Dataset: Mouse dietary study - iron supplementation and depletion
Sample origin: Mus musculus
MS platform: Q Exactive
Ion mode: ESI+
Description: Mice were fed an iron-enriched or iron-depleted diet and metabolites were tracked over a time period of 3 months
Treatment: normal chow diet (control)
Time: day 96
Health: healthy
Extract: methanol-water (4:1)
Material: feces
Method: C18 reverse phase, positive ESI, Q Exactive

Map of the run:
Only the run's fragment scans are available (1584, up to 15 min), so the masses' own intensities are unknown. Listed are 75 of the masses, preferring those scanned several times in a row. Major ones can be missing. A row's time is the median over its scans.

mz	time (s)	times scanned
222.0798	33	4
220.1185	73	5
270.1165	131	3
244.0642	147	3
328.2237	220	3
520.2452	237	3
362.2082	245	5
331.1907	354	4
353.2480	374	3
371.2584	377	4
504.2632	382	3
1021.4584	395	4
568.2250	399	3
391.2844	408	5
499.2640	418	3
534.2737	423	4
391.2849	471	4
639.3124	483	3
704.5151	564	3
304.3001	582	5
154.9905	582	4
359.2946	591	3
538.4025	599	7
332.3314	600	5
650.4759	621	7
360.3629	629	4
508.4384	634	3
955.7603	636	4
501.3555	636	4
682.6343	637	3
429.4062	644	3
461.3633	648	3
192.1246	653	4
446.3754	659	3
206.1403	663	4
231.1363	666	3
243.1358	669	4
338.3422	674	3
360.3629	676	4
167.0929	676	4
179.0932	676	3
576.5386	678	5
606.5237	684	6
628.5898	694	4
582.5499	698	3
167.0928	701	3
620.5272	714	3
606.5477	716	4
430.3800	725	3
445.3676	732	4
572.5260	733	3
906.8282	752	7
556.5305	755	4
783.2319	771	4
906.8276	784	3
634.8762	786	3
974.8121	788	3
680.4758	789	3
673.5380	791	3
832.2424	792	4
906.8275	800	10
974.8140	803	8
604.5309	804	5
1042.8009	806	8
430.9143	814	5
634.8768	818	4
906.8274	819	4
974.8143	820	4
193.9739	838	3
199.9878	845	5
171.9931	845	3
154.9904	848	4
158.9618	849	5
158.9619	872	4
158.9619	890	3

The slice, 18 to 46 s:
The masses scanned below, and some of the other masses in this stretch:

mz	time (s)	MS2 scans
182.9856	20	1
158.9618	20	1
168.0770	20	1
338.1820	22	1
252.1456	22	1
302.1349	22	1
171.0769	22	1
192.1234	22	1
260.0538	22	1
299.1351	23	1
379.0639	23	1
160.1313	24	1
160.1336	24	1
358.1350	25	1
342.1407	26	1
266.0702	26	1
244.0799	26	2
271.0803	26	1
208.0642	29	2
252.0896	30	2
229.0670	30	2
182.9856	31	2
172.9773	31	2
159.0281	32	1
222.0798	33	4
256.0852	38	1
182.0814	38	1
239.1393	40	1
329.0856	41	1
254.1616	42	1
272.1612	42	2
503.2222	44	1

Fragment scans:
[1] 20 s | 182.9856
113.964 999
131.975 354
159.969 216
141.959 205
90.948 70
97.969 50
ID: Reads as inorganic or metal-containing ion. Estimated probability 0.80.

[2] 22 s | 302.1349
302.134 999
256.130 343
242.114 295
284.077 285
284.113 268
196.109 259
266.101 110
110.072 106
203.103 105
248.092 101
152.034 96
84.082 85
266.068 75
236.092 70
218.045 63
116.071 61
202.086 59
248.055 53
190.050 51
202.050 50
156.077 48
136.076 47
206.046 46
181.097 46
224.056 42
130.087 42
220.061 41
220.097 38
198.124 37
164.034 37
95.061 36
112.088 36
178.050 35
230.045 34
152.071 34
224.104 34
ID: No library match. No formula scored well. Mass differences fit CH2O2 to 256.130, C2H4O2 to 242.114, C6H10O4 to 156.077. Fragments with one fitting formula: 156.077 C6H10N3O2+, 152.071 C8H10NO2+, 136.076 C8H10NO+, 130.087 C6H12NO2+, 116.071 C5H10NO2+, 95.061 C5H7N2+, 84.082 C5H10N+.

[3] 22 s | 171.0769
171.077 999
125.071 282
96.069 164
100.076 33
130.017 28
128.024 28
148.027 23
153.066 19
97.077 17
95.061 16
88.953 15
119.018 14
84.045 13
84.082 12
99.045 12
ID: [M+H]+ of C7H10N2O3; best candidate, uncertain: 1-methyl-5-imidazolelactic acid, Cn1cncc1CC(O)C(=O)O. Estimated probability 0.62. Likely class: Azoles.
Chance of each structure for C7H10N2O3 [M+H]+: 1-methyl-5-imidazolelactic acid, Cn1cncc1CC(O)C(=O)O (62%) | something else (38%)
Peak formulas, by exact mass: 171.077 C7H11N2O3+ precursor | 153.066 C7H9N2O2+ (loss of H2O) | 125.071 C6H9N2O+ (loss of CH2O2) | 100.076 C5H10NO+ (loss of C2HNO2) | 99.045 C5H7O2+ (loss of C2H4N2O) | 97.077 C5H9N2+ (loss of C2H2O3) | 95.061 C5H7N2+ (loss of C2H4O3) | 84.082 C5H10N+ (loss of C2HNO3) | 84.045 C4H6NO+ (loss of C3H5NO2)

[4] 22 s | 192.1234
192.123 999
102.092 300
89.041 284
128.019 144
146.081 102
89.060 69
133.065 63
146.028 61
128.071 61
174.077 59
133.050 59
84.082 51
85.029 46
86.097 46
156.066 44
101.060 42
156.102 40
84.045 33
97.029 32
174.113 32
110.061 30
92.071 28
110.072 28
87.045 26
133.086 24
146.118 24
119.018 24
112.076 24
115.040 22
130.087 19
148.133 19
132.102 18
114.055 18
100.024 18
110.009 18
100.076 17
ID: Likely formula C8H17NO4 ([M+H]+, ion C8H18NO4+). Estimated probability 0.83.
Peak formulas, by exact mass: 192.123 C8H18NO4+ precursor | 174.113 C8H16NO3+ (loss of H2O) | 156.102 C8H14NO2+ (loss of 2 H2O) | 148.133 C7H18NO2+ (loss of CO2) | 146.118 C7H16NO2+ (loss of CH2O2) | 146.081 C6H12NO3+ (loss of C2H6O) | 133.086 C6H13O3+ (loss of C2H5NO) | 133.050 C5H9O4+ (loss of C3H9N) | 132.102 C6H14NO2+ (loss of C2H4O2) | 130.087 C6H12NO2+ (loss of C2H6O2) | 128.071 C6H10NO2+ | 115.040 C5H7O3+ | 114.055 C5H8NO2+ | 112.076 C6H10NO+ | 110.061 C6H8NO+ | 102.092 C5H12NO+ (loss of C3H6O3) | 101.060 C5H9O2+ (loss of C3H9NO2) | 100.076 C5H10NO+ (loss of C3H8O3) | 97.029 C5H5O2+ | 92.071 C3H10NO2+ | 89.060 C4H9O2+ | 87.045 C4H7O2+ | 86.097 C5H12N+ | 85.029 C4H5O2+ | 84.082 C5H10N+ | 84.045 C4H6NO+

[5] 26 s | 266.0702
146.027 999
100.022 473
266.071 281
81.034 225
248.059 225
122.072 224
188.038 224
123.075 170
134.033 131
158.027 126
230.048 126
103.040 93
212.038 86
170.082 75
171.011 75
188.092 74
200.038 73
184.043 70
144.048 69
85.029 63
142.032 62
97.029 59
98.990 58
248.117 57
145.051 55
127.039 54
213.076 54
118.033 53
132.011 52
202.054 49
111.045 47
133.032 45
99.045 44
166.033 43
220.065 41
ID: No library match. Formula candidates: C9H16NO6S+ 0.76. Top candidate: [M+H]+ of C9H15NO6S. Assuming C9H16NO6S+: assigned ions: 248.059 C9H14NO5S+, 230.048 C9H12NO4S+, 220.065 C8H14NO4S+, 212.038 C9H10NO3S+, 202.054 C8H12NO3S+, 200.038 C8H10NO3S+, 188.092 C8H14NO4+, 188.038 C7H10NO3S+, 184.043 C8H10NO2S+, 171.011 C7H7O3S+, 170.082 C8H12NO3+, 166.033 C8H8NOS+, 158.027 C6H8NO2S+, 146.027 C5H8NO2S+, 144.048 C6H10NOS+, 142.032 C6H8NOS+, 133.032 C5H9O2S+, 132.011 C4H6NO2S+, 127.039 C6H7O3+, 118.033 C4H8NOS+, 111.045 C6H7O2+, 103.040 C4H7O3+, 100.022 C4H6NS+, 99.045 C5H7O2+, 98.990 C4H3OS+, 97.029 C5H5O2+, 85.029 C4H5O2+, 81.034 C5H5O+. Mass differences fit 2 H2O to 230.048.

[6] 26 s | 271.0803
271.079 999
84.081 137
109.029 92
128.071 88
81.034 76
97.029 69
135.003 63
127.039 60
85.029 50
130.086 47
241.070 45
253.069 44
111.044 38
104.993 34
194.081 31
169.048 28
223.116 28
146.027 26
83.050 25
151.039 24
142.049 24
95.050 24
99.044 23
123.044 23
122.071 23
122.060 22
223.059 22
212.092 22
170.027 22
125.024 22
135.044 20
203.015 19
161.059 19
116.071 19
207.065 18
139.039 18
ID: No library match. Formula candidates: C6H16N4O6P+ 0.24. Mass differences fit H2O to 253.069, CH2O to 241.070, CH2O2 + H2O to 207.065, C5H8O4 to 139.039. Fragments with one fitting formula: 128.071 C6H10NO2+, 127.039 C6H7O3+, 125.024 C6H5O3+, 122.071 C6H8N3+, 116.071 C5H10NO2+, 111.044 C6H7O2+, 109.029 C6H5O2+, 99.044 C5H7O2+, 97.029 C5H5O2+, 95.050 C6H7O+, 85.029 C4H5O2+, 84.081 C5H10N+, 83.050 C5H7O+, 81.034 C5H5O+.

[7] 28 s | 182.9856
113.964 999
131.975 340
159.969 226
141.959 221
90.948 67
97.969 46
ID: Reads as inorganic or metal-containing ion. Estimated probability 0.80.

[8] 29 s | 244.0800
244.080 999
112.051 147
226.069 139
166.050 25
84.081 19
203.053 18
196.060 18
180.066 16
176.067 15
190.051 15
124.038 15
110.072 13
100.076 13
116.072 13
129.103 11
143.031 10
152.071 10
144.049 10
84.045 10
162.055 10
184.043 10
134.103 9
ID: Likely formula C8H15NO6 ([M+Na]+, ion C8H15NNaO6+). Estimated probability 0.96. Likely class: Organooxygen compounds.
Chance of each structure for C8H15NO6 [M+Na]+: N-Acetyl-D-Mannosamine, CC(=O)NC(C=O)C(O)C(O)C(O)CO (29%) | N-acetylglucosamine, CC(=O)NC1C(O)OC(CO)C(O)C1O (8%) | something else (63%)
Peak formulas, by exact mass: 244.080 C8H15NNaO6+ precursor | 226.069 C8H13NNaO5+ (loss of H2O) | 203.053 C6H12NaO6+ (loss of C2H3N) | 166.050 C8H8NO3+ | 152.071 C8H10NO2+ | 143.031 C4H8NaO4+ | 124.038 C4H7NNaO2+ | 116.072 C5H10NO2+ | 100.076 C5H10NO+ | 84.081 C5H10N+ | 84.045 C4H6NO+

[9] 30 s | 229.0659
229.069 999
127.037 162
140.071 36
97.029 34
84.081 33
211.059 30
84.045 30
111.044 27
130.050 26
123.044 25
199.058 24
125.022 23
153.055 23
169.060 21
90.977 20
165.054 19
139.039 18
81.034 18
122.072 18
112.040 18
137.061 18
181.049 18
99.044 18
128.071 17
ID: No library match. No formula scored well. Fragments with one fitting formula: 153.055 C8H9O3+, 140.071 C7H10NO2+, 139.039 C7H7O3+, 137.061 C8H9O2+, 130.050 C5H8NO3+, 128.071 C6H10NO2+, 112.040 C5H6NO2+, 111.044 C6H7O2+, 97.029 C5H5O2+, 84.081 C5H10N+, 84.045 C4H6NO+, 81.034 C5H5O+.

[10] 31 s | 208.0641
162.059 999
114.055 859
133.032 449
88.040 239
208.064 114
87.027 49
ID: [M+H]+ of C7H13NO4S, probably 2-(carboxymethylamino)-4-methylsulfanylbutanoic acid, CSCCC(NCC(=O)O)C(=O)O. Estimated probability 0.74. Likely class: Carboxylic acids and derivatives.
Chance of each structure for C7H13NO4S [M+H]+: 2-(carboxymethylamino)-4-methylsulfanylbutanoic acid, CSCCC(NCC(=O)O)C(=O)O (74%) | something else (26%)
Peak formulas, by exact mass: 208.064 C7H14NO4S+ precursor | 162.059 C6H12NO2S+ (loss of CH2O2) | 133.032 C5H9O2S+ (piece *C(CCSC)C(=O)O) | 114.055 C5H8NO2+ (loss of C2H6O2S) | 88.040 C3H6NO2+ | 87.027 C4H7S+

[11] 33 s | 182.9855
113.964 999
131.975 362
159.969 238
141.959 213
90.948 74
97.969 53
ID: Reads as inorganic or metal-containing ion. Estimated probability 0.80.

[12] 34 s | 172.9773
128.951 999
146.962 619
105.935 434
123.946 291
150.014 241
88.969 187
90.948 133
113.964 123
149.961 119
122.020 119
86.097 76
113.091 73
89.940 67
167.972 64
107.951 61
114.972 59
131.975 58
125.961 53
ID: Reads as inorganic or metal-containing ion. Estimated probability 0.80.

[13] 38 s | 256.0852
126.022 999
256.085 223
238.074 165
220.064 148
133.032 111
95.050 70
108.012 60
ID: [M+H]+ of C8H17NO6S, probably CC(C)(CO)C(O)C(=O)NCCS(=O)(=O)O. Estimated probability 0.73. Likely class: Fatty Acyls.
Chance of each structure for C8H17NO6S [M+H]+: CC(C)(CO)C(O)C(=O)NCCS(=O)(=O)O (73%) | something else (27%)
Peak formulas, by exact mass: 256.085 C8H18NO6S+ precursor | 238.074 C8H16NO5S+ (loss of H2O) | 220.064 C8H14NO4S+ (loss of 2 H2O) | 133.032 C5H9O2S+ | 126.022 C2H8NO3S+ | 108.012 C2H6NO2S+ | 95.050 C6H7O+

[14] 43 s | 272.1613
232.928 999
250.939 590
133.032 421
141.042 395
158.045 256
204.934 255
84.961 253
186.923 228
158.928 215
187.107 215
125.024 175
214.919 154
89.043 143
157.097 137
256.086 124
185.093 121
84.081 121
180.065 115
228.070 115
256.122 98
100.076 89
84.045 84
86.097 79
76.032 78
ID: Composition C12H22N3O4+; not identified further. A better scan would help confirm this. Some main peaks are unassigned, so the spectrum may be mixed.

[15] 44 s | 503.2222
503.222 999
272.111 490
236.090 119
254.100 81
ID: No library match. Formula candidates: C20H36N2NaO11+ 0.14.

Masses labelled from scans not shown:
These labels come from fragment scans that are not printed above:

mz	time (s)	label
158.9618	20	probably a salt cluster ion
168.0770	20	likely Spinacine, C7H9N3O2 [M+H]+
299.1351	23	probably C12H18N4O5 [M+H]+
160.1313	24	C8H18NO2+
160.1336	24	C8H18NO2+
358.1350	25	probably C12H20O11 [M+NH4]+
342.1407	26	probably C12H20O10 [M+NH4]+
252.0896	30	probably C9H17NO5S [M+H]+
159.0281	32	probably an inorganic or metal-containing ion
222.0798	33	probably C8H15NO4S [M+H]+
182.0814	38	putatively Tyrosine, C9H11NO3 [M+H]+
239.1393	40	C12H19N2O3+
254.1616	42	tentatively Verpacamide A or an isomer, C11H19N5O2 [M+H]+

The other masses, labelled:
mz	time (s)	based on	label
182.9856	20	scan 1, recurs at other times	probably an inorganic or metal-containing ion (perhaps background, or a peak's tail)
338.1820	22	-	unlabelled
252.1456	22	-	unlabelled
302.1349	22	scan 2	unlabelled
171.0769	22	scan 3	tentatively 1-methyl-5-imidazolelactic acid, C7H10N2O3 [M+H]+
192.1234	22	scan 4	probably C8H17NO4 [M+H]+
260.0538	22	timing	probably [M+K]+ of the molecule that gives 244.0799 (C8H15NO6)
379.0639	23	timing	probably [M+K]+ of the molecule that gives 358.1350 (C12H20O11)
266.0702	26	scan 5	unlabelled
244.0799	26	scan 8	probably C8H15NO6 [M+Na]+
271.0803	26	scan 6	unlabelled
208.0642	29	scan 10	likely 2-(carboxymethylamino)-4-methylsulfanylbutanoic acid, C7H13NO4S [M+H]+
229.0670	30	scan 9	unlabelled
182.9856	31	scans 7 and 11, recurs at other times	probably an inorganic or metal-containing ion (perhaps background, or a peak's tail)
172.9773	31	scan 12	probably an inorganic or metal-containing ion
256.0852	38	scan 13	likely CC(C)(CO)C(O)C(=O)NCCS(=O)(=O)O, C8H17NO6S [M+H]+
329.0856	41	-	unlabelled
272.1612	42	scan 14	probably C12H22N3O4+ (the spectrum may be mixed)
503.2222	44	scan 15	unlabelled

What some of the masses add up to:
- At 25 s, 2 masses probably come from one molecule, C12H20O11: 358.1350 [M+NH4]+ and 379.0639 [M+K]+.
- At 26 s, 2 masses probably come from one molecule, C8H15NO6: 244.0799 [M+Na]+ and 260.0538 [M+K]+.